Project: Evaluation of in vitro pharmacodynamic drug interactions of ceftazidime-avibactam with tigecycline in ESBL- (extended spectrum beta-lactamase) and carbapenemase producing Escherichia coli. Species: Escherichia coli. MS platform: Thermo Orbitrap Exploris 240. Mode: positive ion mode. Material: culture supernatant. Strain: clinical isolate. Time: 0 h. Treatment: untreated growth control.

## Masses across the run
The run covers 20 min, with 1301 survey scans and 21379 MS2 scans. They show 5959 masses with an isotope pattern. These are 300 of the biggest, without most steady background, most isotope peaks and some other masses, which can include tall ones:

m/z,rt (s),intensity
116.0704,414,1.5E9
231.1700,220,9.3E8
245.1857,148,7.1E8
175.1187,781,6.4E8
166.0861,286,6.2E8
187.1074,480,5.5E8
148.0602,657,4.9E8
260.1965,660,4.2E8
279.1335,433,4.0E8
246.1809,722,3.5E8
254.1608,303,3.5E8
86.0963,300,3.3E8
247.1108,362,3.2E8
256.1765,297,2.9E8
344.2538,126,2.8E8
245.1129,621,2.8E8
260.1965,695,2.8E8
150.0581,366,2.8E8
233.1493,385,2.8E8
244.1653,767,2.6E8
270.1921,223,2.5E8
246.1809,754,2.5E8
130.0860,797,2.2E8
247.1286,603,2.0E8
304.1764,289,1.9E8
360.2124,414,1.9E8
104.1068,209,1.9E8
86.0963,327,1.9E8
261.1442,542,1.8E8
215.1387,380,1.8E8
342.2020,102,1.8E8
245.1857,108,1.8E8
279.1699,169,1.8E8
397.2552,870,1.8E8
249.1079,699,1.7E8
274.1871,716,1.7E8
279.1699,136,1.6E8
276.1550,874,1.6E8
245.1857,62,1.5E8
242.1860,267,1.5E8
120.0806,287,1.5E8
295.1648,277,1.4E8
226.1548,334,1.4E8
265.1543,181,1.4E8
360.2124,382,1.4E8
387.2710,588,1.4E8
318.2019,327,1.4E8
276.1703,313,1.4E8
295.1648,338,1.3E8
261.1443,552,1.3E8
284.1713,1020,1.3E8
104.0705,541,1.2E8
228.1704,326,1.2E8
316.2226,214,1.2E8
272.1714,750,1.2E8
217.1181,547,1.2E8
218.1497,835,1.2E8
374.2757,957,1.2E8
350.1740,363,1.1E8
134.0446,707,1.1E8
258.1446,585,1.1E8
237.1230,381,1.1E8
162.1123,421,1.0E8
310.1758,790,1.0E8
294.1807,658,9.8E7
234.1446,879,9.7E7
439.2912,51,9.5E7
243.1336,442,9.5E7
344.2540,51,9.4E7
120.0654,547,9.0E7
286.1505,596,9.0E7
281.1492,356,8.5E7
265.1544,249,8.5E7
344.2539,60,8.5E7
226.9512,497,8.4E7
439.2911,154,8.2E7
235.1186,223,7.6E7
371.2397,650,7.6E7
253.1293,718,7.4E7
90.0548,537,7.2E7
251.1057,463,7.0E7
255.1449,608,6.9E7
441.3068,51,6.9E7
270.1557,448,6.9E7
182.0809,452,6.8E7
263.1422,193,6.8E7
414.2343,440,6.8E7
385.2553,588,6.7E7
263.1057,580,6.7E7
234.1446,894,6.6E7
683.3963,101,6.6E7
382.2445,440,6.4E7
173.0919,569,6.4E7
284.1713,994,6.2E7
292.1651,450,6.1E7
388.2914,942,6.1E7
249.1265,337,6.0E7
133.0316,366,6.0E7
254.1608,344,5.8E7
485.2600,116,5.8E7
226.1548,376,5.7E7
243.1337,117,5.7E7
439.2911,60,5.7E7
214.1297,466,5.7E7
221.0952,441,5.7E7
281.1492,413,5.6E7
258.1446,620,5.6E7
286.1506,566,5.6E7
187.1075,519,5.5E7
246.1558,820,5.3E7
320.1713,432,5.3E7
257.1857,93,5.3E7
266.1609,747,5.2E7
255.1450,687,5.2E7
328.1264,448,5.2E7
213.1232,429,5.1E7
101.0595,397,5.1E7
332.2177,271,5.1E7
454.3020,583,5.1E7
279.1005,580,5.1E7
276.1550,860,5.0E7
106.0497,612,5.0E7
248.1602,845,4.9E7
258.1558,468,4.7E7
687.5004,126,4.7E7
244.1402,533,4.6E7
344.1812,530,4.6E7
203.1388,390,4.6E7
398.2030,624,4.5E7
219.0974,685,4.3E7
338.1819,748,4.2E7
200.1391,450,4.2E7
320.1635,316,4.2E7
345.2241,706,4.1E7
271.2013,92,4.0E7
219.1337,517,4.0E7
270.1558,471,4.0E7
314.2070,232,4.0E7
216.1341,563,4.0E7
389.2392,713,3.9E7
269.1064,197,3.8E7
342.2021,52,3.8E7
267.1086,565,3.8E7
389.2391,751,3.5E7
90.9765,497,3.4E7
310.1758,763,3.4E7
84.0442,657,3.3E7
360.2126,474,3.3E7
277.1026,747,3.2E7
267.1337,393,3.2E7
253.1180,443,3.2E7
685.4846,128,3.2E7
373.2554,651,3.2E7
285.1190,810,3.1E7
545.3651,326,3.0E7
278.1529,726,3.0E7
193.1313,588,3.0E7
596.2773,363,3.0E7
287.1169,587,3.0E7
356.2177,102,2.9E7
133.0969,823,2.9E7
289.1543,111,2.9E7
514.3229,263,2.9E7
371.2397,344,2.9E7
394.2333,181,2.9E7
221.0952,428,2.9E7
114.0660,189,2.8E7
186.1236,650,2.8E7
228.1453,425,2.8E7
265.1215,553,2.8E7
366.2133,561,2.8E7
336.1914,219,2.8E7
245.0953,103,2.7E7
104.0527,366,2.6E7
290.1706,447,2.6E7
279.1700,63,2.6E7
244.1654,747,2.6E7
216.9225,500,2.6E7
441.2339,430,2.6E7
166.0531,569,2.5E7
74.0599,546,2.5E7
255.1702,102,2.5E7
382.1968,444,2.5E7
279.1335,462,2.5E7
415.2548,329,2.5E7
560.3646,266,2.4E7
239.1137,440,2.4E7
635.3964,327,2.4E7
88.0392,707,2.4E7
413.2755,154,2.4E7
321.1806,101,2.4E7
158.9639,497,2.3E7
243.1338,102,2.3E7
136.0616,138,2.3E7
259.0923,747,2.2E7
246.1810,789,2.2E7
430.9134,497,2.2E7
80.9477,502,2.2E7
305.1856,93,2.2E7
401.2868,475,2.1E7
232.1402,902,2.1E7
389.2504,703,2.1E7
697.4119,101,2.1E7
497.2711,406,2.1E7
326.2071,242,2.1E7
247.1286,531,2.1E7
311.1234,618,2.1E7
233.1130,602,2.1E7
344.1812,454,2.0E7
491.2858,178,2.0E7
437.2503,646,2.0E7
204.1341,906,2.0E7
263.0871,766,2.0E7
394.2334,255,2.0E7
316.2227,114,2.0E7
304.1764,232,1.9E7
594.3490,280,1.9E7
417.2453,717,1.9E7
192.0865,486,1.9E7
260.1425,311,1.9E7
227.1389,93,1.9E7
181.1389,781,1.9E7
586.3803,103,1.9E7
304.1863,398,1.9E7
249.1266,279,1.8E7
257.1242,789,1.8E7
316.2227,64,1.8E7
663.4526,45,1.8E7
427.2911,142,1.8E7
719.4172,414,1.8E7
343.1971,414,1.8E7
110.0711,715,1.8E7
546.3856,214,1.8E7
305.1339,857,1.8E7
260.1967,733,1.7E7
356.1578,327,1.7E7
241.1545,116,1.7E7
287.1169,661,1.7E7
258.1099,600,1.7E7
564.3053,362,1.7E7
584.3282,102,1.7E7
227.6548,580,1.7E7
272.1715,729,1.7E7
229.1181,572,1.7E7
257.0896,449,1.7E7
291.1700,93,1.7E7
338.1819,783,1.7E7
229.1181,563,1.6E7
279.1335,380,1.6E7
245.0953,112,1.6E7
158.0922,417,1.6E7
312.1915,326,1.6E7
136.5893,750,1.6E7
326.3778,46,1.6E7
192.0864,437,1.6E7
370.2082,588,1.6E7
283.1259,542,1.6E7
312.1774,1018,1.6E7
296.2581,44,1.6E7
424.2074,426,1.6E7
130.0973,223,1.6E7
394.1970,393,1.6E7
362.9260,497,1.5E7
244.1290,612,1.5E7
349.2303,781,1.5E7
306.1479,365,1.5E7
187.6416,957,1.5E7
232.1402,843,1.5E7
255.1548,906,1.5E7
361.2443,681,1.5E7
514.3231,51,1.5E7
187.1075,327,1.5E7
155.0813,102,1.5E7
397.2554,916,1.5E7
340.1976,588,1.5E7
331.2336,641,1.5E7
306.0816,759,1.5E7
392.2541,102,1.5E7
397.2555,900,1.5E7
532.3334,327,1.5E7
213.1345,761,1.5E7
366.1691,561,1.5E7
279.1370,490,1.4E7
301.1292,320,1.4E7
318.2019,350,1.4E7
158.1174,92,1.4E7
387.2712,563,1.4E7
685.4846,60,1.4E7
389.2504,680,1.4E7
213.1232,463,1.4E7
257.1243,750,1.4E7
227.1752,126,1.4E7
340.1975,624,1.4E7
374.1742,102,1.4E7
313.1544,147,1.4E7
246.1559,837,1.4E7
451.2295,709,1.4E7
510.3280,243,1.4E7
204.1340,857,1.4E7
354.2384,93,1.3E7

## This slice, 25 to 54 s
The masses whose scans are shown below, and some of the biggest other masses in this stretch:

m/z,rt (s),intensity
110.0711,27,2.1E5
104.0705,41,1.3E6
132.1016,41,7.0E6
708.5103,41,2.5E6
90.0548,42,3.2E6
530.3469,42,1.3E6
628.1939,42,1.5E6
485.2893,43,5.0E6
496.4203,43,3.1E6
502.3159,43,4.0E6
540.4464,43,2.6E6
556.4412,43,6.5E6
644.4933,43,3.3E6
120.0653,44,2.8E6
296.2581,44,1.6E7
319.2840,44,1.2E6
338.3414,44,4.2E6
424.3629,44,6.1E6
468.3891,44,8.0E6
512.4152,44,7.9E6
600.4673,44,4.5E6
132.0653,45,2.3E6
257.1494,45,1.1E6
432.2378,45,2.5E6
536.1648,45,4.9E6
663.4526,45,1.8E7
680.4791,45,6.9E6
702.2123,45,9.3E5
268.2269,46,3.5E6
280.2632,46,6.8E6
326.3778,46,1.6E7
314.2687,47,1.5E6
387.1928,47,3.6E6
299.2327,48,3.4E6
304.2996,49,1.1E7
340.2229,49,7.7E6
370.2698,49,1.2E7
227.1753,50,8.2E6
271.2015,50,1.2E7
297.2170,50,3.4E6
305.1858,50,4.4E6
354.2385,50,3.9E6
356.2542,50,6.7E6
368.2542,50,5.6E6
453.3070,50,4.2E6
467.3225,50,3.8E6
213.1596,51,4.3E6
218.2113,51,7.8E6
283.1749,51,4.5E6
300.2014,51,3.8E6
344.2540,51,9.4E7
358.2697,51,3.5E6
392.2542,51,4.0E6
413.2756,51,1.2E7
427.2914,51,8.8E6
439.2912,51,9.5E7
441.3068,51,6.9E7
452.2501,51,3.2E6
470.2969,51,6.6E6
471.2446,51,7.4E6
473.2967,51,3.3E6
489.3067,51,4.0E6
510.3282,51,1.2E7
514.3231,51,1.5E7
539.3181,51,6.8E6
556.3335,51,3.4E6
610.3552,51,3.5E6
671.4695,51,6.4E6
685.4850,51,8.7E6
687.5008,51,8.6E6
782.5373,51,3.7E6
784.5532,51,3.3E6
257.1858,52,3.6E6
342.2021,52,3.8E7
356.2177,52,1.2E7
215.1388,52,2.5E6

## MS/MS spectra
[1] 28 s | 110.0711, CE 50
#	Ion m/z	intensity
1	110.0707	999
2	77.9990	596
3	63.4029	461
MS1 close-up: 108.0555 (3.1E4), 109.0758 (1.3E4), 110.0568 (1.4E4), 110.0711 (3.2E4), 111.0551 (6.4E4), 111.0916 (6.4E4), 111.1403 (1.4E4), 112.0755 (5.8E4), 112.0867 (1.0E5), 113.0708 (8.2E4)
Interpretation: The ion is C5H8N3+. May be an in-source fragment.

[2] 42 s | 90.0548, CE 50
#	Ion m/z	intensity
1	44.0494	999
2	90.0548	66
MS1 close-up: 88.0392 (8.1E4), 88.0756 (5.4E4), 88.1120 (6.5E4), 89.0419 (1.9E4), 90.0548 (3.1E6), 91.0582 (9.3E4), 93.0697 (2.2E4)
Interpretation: Tentatively Alanine, CC(N)C(=O)O (C3H7NO2, [M+H]+). Likely class: Carboxylic acids and derivatives.
Fragment ions: 44.0494: C2H6N+; 90.0548: C3H8NO2+ (precursor)
Structure candidates for C3H7NO2 [M+H]+, most likely first: Alanine, CC(N)C(=O)O, p=51%; Sarcosine, CNCC(=O)O, p=13%; not listed, p=36%

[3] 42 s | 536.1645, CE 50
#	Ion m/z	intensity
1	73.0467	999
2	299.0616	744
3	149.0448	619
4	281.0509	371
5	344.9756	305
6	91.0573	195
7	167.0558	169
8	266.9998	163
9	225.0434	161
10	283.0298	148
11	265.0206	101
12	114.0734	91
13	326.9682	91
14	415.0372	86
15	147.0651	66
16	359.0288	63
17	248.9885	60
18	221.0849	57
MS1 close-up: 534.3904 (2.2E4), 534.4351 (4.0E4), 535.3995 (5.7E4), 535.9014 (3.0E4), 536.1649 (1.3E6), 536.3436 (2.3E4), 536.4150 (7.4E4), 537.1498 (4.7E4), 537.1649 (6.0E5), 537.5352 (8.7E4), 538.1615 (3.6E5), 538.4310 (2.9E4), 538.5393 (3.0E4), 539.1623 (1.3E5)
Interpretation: Low-mass fragments fit 167.0558 C6H7N4O2+, 149.0448 C5H9O5+, 147.0651 C6H11O4+.

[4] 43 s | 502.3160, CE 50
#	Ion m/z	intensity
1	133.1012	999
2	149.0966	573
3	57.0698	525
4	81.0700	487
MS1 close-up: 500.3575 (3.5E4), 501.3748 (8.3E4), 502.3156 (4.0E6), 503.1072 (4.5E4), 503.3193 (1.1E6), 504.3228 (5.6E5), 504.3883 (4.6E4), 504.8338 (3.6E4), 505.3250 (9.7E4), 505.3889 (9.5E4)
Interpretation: Tentatively CCCc1ccc(C2OC(C(O)CO)C3OC(c4ccc(CCC)cc4)OC(CCC)C3O2)cc1 (C29H40O6, [M+NH4]+).
Fragment ions: 57.0698: C4H9+; 81.0700: C6H9+; 133.1012: C10H13+; 149.0966: C10H13O+
Structure candidates for C29H40O6 [M+NH4]+, most likely first: CCCc1ccc(C2OC(C(O)CO)C3OC(c4ccc(CCC)cc4)OC(CCC)C3O2)cc1, p=65%; CCC(C)C(=O)OC1CC2CC1C1C3CC(CC3C(=O)OCOC3C4CC5CC(C4)C(=O)C3C5)C21, p=6%; not listed, p=29%

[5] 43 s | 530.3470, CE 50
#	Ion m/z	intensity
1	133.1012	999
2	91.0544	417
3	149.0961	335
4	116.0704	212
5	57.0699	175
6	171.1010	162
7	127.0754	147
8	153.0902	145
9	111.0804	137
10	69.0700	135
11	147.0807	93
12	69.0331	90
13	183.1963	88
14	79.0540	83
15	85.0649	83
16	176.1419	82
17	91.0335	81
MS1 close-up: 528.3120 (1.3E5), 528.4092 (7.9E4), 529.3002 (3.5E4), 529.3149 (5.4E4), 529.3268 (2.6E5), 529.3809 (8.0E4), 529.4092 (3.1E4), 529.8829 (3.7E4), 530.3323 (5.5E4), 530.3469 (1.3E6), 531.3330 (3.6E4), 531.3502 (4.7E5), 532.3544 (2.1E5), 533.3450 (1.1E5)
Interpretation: The ion is C31H48NO6+. Likely class: Benzene and substituted derivatives.
Fragment ions: 57.0699: C4H9+; 69.0331: C4H5O+; 69.0700: C5H9+; 79.0540: C6H7+; 85.0649: C5H9O+; 91.0544: C7H7+; 111.0804: C7H11O+; 127.0754: C7H11O2+; 133.1012: C10H13+; 147.0807: C10H11O+; 149.0961: C10H13O+; 153.0902: C9H13O2+; 171.1010: C9H15O3+

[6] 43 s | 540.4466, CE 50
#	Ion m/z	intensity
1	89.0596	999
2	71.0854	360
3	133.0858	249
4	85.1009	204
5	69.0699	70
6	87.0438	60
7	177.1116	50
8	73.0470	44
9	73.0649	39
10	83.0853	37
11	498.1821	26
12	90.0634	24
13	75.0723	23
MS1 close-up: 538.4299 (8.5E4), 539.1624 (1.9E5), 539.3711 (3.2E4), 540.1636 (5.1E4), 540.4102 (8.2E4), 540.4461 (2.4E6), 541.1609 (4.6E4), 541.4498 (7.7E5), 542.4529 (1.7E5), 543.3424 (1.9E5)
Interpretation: Ion C28H62NO8+, likely [M+NH4]+ of C28H58O8; structure open. Likely class: Organooxygen compounds.
Fragment ions: 69.0699: C5H9+; 71.0854: C5H11+; 85.1009: C6H13+; 87.0438: C4H7O2+
Structure candidates for C28H58O8 [M+NH4]+, most likely first: CCCCCCCCCCCCCCOCCOCCOCCOCCOCCOCCOCCO, p=48%; not listed, p=52%

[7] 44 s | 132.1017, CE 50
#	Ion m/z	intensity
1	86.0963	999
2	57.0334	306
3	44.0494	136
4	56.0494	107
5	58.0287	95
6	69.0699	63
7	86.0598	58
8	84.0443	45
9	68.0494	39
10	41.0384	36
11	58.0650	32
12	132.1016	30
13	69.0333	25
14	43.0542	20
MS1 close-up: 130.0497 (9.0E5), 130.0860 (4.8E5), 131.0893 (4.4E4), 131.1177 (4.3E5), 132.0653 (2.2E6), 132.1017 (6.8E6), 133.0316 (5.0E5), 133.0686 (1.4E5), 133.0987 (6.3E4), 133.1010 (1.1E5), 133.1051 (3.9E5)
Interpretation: Likely Leucine, CC(C)CC(N)C(=O)O or a close isomer (C6H13NO2, [M+H]+). Likely class: Carboxylic acids and derivatives.
Fragment ions: 44.0494: C2H6N+; 56.0494: C3H6N+; 57.0334: C3H5O+; 58.0287: C2H4NO+; 69.0699: C5H9+; 84.0443: C4H6NO+; 86.0598: C4H8NO+; 86.0963: C5H12N+; 132.1016: C6H14NO2+ (precursor)

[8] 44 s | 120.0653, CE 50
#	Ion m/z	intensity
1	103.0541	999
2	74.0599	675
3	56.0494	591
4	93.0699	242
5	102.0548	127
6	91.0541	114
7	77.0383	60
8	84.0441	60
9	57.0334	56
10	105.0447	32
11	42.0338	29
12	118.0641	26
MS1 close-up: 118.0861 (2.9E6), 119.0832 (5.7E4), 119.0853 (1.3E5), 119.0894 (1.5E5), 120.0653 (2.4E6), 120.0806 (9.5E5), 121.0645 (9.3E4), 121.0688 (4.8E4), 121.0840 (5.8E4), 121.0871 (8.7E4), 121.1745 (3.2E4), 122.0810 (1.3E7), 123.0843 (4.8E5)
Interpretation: The ion is C4H10NO3+. Likely class: Carboxylic acids and derivatives.
Fragment ions: 56.0494: C3H6N+; 57.0334: C3H5O+; 74.0599: C3H8NO+; 84.0441: C4H6NO+; 102.0548: C4H8NO2+

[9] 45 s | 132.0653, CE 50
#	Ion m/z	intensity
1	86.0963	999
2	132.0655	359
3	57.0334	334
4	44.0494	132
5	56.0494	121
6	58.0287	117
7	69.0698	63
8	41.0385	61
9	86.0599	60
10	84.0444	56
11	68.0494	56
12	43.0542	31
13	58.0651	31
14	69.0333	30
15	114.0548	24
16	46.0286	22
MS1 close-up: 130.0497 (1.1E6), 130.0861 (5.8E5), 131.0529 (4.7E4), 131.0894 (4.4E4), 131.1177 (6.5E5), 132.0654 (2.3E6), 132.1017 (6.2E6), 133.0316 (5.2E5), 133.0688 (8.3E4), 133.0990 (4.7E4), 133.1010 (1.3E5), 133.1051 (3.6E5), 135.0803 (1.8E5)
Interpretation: The ion is C5H10NO3+. The spectrum may be mixed.

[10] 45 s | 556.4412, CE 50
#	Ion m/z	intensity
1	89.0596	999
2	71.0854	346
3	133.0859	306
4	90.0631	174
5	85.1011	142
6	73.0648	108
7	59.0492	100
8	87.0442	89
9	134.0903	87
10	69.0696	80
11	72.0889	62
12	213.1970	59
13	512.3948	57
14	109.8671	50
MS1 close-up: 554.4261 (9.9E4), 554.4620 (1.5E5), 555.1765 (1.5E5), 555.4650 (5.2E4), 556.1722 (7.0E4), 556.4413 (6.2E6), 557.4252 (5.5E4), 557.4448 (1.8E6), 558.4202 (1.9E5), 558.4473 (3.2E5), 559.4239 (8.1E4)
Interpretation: Tentatively Octaethylene glycol monododecyl ether, CCCCCCCCCCCCOCCOCCOCCOCCOCCOCCOCCOCCO or a related isomer (C28H58O9, [M+NH4]+). Likely class: Organooxygen compounds.
Fragment ions: 59.0492: C3H7O+; 69.0696: C5H9+; 71.0854: C5H11+; 73.0648: C4H9O+; 85.1011: C6H13+; 87.0442: C4H7O2+; 89.0596: C4H9O2+; 133.0859: C6H13O3+

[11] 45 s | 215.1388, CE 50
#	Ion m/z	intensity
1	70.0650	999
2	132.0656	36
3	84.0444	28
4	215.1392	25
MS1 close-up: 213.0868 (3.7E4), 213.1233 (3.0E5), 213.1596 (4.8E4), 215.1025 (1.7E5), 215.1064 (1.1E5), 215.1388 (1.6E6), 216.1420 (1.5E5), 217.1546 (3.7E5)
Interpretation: Likely H-Pro-Val-OH, CC(C)C(NC(=O)C1CCCN1)C(=O)O or a close isomer (C10H18N2O3, [M+H]+). Likely class: Carboxylic acids and derivatives.
Fragment ions: 70.0650: C4H8N+; 215.1392: C10H19N2O3+ (precursor)

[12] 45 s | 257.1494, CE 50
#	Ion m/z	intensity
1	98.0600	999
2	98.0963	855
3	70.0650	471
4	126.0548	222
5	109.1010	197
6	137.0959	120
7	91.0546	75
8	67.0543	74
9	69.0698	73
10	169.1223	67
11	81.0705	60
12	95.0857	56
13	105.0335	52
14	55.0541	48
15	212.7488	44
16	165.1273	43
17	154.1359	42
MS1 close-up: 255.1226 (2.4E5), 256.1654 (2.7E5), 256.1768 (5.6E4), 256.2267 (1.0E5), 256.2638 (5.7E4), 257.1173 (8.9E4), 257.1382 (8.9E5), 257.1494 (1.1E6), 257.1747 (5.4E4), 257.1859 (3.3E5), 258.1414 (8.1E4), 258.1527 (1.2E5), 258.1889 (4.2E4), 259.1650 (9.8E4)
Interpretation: Ion C12H21N2O4+, likely [M+H]+ of C12H20N2O4; structure open. Likely class: Carboxylic acids and derivatives. The spectrum may be mixed.
Fragment ions: 55.0541: C4H7+; 67.0543: C5H7+; 69.0698: C5H9+; 70.0650: C4H8N+; 81.0705: C6H9+; 91.0546: C7H7+; 95.0857: C7H11+; 98.0600: C5H8NO+; 98.0963: C6H12N+; 105.0335: C7H5O+; 109.1010: C8H13+; 126.0548: C6H8NO2+; 137.0959: C9H13O+; 165.1273: C11H17O+; 169.1223: C10H17O2+

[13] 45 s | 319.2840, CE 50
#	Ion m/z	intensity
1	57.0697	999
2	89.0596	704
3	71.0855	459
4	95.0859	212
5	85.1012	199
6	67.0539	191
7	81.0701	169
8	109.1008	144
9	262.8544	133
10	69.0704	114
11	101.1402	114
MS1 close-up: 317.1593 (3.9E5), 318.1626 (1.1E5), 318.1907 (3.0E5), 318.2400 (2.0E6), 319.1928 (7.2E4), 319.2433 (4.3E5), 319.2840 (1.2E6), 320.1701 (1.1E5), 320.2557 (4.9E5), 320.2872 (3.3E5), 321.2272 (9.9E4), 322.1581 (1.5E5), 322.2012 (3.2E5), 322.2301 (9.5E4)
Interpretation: [M+H]+ of C18H38O4. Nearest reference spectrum Triethylene Glycol Monododecyl Ether, CCCCCCCCCCCCOCCOCCOCCO; the fit is partial, so an isomer is as likely. Branching and double-bond position are not determined by this spectrum.
Fragment ions: 57.0697: C4H9+; 69.0704: C5H9+; 71.0855: C5H11+; 85.1012: C6H13+

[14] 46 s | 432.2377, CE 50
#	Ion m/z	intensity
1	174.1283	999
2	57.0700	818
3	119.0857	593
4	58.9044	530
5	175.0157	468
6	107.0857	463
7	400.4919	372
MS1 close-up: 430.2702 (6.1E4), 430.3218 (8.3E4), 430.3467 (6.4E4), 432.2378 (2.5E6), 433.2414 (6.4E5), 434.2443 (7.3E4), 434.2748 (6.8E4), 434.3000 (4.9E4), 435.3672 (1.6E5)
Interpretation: Ion formula probably C24H34NO6+. A better scan would help confirm this.
Fragment ions: 57.0700: C4H9+; 107.0857: C8H11+; 119.0857: C9H11+; 174.1283: C12H16N+

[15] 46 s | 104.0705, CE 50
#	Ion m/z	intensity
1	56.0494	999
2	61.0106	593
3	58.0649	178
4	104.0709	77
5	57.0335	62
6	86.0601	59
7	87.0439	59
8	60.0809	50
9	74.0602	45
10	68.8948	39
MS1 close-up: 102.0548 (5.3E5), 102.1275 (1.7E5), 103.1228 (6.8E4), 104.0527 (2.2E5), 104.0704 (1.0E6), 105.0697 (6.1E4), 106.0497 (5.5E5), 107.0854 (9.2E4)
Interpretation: Ion C4H10NO2+, likely [M+H]+ of C4H9NO2; structure open.
Fragment ions: 56.0494: C3H6N+; 57.0335: C3H5O+; 58.0649: C3H8N+; 60.0809: C3H10N+; 74.0602: C3H8NO+; 86.0601: C4H8NO+; 87.0439: C4H7O2+; 104.0709: C4H10NO2+ (precursor)
Structure candidates for C4H9NO2 [M+H]+, most likely first: (3-aminooxetan-3-yl)methanol, NC1(CO)COC1, p=11%; not listed, p=89%

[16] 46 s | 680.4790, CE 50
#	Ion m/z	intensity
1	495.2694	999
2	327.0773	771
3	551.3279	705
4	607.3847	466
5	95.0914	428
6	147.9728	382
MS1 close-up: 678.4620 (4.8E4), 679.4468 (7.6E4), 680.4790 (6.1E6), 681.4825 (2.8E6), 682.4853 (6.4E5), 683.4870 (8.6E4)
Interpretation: Ion formula probably C42H67NO4P+.

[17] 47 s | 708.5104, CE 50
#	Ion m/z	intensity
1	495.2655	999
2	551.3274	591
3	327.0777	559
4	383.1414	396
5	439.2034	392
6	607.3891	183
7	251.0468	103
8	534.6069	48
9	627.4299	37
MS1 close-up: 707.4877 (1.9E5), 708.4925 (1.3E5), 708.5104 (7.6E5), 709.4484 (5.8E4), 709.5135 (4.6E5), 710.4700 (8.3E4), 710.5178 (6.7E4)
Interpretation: Formula candidates: C44H71NO4P+, score 0.24.

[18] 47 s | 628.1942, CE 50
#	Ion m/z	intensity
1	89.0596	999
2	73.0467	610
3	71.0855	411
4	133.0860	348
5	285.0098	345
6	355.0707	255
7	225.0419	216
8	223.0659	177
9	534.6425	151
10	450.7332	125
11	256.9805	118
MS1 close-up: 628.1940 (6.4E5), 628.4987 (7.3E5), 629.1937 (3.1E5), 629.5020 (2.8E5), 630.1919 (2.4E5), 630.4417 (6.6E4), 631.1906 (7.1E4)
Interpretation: Reads as siloxane background ion. The spectrum may be mixed.

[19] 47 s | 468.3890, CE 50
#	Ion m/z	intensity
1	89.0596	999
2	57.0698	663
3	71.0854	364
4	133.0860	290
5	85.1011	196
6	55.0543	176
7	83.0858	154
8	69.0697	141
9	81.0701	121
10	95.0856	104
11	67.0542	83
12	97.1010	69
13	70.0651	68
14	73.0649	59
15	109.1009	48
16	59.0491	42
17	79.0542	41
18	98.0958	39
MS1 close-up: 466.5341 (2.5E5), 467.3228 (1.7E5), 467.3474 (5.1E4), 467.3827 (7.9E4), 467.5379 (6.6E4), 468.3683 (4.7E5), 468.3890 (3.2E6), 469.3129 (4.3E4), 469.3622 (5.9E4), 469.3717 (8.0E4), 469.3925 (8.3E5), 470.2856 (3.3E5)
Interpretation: Tentatively Hexaethylene glycol monododecyl ether, CCCCCCCCCCCCOCCOCCOCCOCCOCCOCCO or a related isomer (C24H50O7, [M+NH4]+). Likely class: Organooxygen compounds.
Fragment ions: 55.0543: C4H7+; 57.0698: C4H9+; 59.0491: C3H7O+; 67.0542: C5H7+; 69.0697: C5H9+; 71.0854: C5H11+; 73.0649: C4H9O+; 79.0542: C6H7+; 81.0701: C6H9+; 83.0858: C6H11+; 85.1011: C6H13+; 95.0856: C7H11+; 97.1010: C7H13+; 109.1009: C8H13+

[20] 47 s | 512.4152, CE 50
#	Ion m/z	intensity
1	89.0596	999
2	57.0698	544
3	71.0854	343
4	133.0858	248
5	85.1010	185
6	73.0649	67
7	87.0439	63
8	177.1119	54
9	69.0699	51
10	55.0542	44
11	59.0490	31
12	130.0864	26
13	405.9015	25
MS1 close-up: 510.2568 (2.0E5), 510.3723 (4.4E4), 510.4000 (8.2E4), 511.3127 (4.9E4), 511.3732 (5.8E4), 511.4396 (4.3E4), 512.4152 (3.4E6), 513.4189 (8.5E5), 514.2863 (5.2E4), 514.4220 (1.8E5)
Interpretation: Tentatively Dodecylheptaglycol, CCCCCCCCCCCCOCCOCCOCCOCCOCCOCCOCCO or a related isomer (C26H54O8, [M+NH4]+). Likely class: Organooxygen compounds.
Fragment ions: 55.0542: C4H7+; 57.0698: C4H9+; 69.0699: C5H9+; 71.0854: C5H11+; 73.0649: C4H9O+; 85.1010: C6H13+; 87.0439: C4H7O2+; 89.0596: C4H9O2+; 133.0858: C6H13O3+; 177.1119: C8H17O4+

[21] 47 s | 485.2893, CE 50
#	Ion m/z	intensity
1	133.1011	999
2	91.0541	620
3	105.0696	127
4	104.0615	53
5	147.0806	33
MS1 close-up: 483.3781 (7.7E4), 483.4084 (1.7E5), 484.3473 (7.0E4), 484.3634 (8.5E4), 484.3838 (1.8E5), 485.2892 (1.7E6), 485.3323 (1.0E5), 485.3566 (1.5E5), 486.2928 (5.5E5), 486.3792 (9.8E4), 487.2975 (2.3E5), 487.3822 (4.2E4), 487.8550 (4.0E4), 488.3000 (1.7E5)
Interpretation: [M+H]+ of C29H40O6, probably CCCc1ccc(C2OC(C(O)CO)C3OC(c4ccc(CCC)cc4)OC(CCC)C3O2)cc1. Likely class: Benzene and substituted derivatives.
Fragment ions: 91.0541: C7H7+ benzyl/tropylium; 105.0696: C8H9+; 133.1011: C10H13+
Structure candidates for C29H40O6 [M+H]+, most likely first: CCCc1ccc(C2OC(C(O)CO)C3OC(c4ccc(CCC)cc4)OC(CCC)C3O2)cc1, p=87%; not listed, p=13%

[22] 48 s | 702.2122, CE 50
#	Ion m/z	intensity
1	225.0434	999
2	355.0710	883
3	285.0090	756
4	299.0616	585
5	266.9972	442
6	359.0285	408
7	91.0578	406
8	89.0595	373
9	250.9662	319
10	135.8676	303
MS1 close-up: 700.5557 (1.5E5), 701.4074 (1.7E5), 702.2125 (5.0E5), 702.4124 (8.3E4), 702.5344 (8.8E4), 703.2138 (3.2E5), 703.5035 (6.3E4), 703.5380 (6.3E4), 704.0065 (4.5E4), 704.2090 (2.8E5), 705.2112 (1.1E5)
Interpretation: Reads as siloxane background ion.

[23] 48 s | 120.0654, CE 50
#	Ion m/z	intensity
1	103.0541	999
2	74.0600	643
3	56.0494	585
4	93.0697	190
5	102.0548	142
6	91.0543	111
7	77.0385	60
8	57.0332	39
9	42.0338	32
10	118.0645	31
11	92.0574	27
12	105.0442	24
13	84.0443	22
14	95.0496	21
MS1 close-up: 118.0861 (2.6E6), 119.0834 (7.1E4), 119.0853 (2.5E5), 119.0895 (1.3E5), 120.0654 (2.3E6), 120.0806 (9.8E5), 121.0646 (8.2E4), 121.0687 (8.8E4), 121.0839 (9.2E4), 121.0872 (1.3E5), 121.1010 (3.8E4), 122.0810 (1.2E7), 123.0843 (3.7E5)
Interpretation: The ion is C4H10NO3+. Likely class: Carboxylic acids and derivatives.
Fragment ions: 56.0494: C3H6N+; 74.0600: C3H8NO+; 102.0548: C4H8NO2+

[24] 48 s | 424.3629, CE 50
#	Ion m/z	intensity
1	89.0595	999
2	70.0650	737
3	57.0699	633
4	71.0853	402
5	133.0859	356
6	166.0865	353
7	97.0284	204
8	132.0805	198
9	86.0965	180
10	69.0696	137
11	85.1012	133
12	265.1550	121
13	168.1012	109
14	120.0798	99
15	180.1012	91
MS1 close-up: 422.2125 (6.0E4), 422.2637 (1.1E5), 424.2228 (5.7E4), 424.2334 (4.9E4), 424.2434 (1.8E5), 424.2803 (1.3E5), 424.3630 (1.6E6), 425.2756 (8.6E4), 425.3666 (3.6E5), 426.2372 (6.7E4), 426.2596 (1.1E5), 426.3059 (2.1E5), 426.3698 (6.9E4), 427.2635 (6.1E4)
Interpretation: The ion is C22H50NO6+. Likely class: Organooxygen compounds. A better scan would help confirm this.
Fragment ions: 57.0699: C4H9+; 69.0696: C5H9+; 71.0853: C5H11+; 85.1012: C6H13+; 97.0284: C5H5O2+; 168.1012: C9H14NO2+

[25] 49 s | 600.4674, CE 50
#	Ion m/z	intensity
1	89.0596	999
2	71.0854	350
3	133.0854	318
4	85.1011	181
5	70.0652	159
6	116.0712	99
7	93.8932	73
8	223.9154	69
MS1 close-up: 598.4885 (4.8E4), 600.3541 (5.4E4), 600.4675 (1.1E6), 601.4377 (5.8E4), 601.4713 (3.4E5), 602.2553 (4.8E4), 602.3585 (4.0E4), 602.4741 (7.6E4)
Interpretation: Likely Polidocanol, CCCCCCCCCCCCOCCOCCOCCOCCOCCOCCOCCOCCOCCO or a close isomer (C30H62O10, [M+NH4]+). Likely class: Organooxygen compounds.
Fragment ions: 71.0854: C5H11+; 85.1011: C6H13+; 89.0596: C4H9O2+; 133.0854: C6H13O3+

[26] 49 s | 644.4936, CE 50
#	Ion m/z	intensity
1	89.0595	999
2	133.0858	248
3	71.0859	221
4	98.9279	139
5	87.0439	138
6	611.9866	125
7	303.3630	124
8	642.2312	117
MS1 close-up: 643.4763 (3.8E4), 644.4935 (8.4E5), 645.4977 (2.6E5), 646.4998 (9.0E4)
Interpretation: Tentatively CCCCCCCCCCCCOCCOCCOCCOCCOCCOCCOCCOCCOCCOCCO or a related isomer (C32H66O11, [M+NH4]+). Likely class: Organooxygen compounds.
Fragment ions: 71.0859: C5H11+; 87.0439: C4H7O2+; 89.0595: C4H9O2+; 133.0858: C6H13O3+

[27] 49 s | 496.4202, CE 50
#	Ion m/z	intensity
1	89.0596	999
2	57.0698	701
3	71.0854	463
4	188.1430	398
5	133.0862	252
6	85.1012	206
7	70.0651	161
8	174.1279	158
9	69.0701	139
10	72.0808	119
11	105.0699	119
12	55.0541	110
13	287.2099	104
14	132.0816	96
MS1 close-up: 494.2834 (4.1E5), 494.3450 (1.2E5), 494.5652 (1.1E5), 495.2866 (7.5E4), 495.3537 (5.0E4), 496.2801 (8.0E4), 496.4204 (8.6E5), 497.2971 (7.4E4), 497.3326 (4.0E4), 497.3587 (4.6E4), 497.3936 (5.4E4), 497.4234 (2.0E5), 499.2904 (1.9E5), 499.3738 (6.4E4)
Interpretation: Ion formula probably C26H58NO7+.
Fragment ions: 55.0541: C4H7+; 57.0698: C4H9+; 69.0701: C5H9+; 71.0854: C5H11+; 85.1012: C6H13+; 105.0699: C8H9+; 174.1279: C12H16N+; 188.1430: C13H18N+

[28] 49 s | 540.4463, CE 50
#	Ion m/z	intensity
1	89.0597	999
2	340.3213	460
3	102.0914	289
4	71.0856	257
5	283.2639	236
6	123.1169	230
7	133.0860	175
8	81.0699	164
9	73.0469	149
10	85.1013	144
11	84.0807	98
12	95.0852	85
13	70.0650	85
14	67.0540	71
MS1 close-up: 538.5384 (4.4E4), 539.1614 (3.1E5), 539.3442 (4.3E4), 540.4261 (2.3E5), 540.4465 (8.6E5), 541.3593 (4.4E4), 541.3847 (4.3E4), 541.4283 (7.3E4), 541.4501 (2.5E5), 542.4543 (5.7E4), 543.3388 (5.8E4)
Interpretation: Ion formula probably C28H62NO8+.
Fragment ions: 67.0540: C5H7+; 71.0856: C5H11+; 81.0699: C6H9+; 85.1013: C6H13+; 95.0852: C7H11+; 123.1169: C9H15+; 283.2639: C18H35O2+

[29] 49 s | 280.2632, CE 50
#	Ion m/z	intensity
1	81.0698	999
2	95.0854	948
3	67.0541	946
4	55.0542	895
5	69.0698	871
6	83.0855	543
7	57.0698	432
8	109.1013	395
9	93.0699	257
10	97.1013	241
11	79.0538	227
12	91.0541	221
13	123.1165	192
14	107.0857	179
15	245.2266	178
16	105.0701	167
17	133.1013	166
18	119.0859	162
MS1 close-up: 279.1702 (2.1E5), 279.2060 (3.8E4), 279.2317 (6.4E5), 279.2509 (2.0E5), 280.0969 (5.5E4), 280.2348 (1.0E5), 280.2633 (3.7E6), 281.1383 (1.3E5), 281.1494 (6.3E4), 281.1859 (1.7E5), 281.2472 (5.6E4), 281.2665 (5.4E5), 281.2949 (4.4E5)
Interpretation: A weak lead: FA 18:2 amide, C18H33NO, [M+H]+.
Fragment ions: 55.0542: C4H7+; 57.0698: C4H9+; 67.0541: C5H7+; 69.0698: C5H9+; 79.0538: C6H7+; 81.0698: C6H9+; 83.0855: C6H11+; 91.0541: C7H7+; 93.0699: C7H9+; 95.0854: C7H11+; 97.1013: C7H13+; 105.0701: C8H9+; 107.0857: C8H11+; 109.1013: C8H13+; 119.0859: C9H11+; 123.1165: C9H15+; 133.1013: C10H13+; 245.2266: C18H29+

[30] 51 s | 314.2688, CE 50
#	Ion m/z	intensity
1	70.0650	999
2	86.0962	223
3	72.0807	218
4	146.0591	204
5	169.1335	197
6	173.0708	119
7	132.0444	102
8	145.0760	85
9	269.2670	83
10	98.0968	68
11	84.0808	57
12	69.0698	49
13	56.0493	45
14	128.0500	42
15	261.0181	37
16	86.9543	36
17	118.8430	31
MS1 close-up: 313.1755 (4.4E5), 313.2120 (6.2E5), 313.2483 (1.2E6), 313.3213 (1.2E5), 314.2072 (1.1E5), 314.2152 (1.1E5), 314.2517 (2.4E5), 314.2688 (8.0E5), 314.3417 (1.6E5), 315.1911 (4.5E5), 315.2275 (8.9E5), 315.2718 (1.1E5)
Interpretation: The ion is C18H36NO3+.
Fragment ions: 56.0493: C3H6N+; 69.0698: C5H9+; 70.0650: C4H8N+; 72.0807: C4H10N+; 84.0808: C5H10N+; 86.0962: C5H12N+; 98.0968: C6H12N+

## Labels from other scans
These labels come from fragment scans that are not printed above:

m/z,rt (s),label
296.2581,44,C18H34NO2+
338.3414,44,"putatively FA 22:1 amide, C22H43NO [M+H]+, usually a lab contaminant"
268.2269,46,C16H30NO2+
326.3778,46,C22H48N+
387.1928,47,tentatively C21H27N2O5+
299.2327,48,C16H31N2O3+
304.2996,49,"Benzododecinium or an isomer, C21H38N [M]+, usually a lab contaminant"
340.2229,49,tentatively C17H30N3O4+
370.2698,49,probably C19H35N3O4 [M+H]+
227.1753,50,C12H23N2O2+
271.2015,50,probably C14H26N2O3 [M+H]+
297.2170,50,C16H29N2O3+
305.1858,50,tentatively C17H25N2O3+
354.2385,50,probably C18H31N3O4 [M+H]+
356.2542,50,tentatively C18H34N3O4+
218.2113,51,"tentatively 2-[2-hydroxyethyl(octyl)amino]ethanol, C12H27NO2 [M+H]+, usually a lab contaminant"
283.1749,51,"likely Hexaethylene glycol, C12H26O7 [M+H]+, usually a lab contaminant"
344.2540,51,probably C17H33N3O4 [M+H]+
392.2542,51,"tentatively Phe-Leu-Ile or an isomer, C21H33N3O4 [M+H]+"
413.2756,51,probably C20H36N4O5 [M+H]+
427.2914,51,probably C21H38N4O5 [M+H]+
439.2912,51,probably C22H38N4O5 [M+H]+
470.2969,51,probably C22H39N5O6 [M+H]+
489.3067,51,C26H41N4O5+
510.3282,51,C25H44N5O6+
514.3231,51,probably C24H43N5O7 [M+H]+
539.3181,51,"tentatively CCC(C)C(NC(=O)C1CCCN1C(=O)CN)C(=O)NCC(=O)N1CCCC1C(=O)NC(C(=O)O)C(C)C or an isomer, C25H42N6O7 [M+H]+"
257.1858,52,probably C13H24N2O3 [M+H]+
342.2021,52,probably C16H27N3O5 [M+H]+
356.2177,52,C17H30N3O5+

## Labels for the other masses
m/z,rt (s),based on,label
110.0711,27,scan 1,probably C5H8N3+
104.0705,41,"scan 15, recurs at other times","probably C4H9NO2 [M+H]+ (perhaps background, or a peak's tail)"
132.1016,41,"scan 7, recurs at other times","likely Leucine or an isomer, C6H13NO2 [M+H]+ (perhaps background, or a peak's tail)"
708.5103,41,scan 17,no label
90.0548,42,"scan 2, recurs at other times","tentatively Alanine, C3H7NO2 [M+H]+ (perhaps background, or a peak's tail)"
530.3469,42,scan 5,C31H48NO6+
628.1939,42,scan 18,probably a siloxane background ion
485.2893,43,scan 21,"likely CCCc1ccc(C2OC(C(O)CO)C3OC(c4ccc(CCC)cc4)OC(CCC)C3O2)cc1, C29H40O6 [M+H]+"
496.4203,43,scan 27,tentatively C26H58NO7+
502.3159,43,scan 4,"tentatively CCCc1ccc(C2OC(C(O)CO)C3OC(c4ccc(CCC)cc4)OC(CCC)C3O2)cc1, C29H40O6 [M+NH4]+"
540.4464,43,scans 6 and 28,probably C28H58O8 [M+NH4]+
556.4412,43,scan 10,"tentatively Octaethylene glycol monododecyl ether or an isomer, C28H58O9 [M+NH4]+, usually a lab contaminant"
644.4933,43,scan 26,"tentatively CCCCCCCCCCCCOCCOCCOCCOCCOCCOCCOCCOCCOCCOCCO or an isomer, C32H66O11 [M+NH4]+, usually a lab contaminant"
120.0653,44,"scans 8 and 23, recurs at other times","C4H10NO3+ (perhaps background, or a peak's tail)"
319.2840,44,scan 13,"tentatively Triethylene Glycol Monododecyl Ether or an isomer, C18H38O4 [M+H]+, usually a lab contaminant"
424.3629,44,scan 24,"probably C22H50NO6+, in a PEG-type series, so probably a contaminant"
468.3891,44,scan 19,"tentatively Hexaethylene glycol monododecyl ether or an isomer, C24H50O7 [M+NH4]+, usually a lab contaminant"
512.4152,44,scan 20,"tentatively Dodecylheptaglycol or an isomer, C26H54O8 [M+NH4]+, usually a lab contaminant"
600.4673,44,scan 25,"likely Polidocanol or an isomer, C30H62O10 [M+NH4]+, usually a lab contaminant"
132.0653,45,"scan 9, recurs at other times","probably C5H10NO3+ (the spectrum may be mixed) (perhaps background, or a peak's tail)"
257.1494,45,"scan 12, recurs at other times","probably C12H20N2O4 [M+H]+ (the spectrum may be mixed) (perhaps background, or a peak's tail)"
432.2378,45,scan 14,tentatively C24H34NO6+
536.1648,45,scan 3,no label
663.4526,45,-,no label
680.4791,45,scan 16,tentatively C42H67NO4P+
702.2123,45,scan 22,probably a siloxane background ion
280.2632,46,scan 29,"tentatively FA 18:2 amide, C18H33NO [M+H]+"
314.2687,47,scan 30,C18H36NO3+
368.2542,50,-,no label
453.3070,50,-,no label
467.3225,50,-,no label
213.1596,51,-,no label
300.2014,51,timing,"probably [M+NH4]+ of the molecule that gives 283.1749 (likely Hexaethylene glycol), usually a lab contaminant"
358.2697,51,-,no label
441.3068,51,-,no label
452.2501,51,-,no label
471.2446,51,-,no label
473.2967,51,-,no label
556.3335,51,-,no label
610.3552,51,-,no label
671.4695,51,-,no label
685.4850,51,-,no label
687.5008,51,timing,probably [2M+H]+ of the molecule that gives 344.2540 (C17H33N3O4)
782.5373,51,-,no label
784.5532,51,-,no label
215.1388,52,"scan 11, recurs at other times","likely H-Pro-Val-OH or an isomer, C10H18N2O3 [M+H]+ (perhaps background, or a peak's tail)"

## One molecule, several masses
- At 51 s, 2 masses probably come from one molecule, likely Hexaethylene glycol (C12H26O7), usually a lab contaminant: 283.1749 [M+H]+ and 300.2014 [M+NH4]+.
- At 51 s, 2 masses probably come from one molecule, C17H33N3O4: 344.2540 [M+H]+ and 687.5008 [2M+H]+.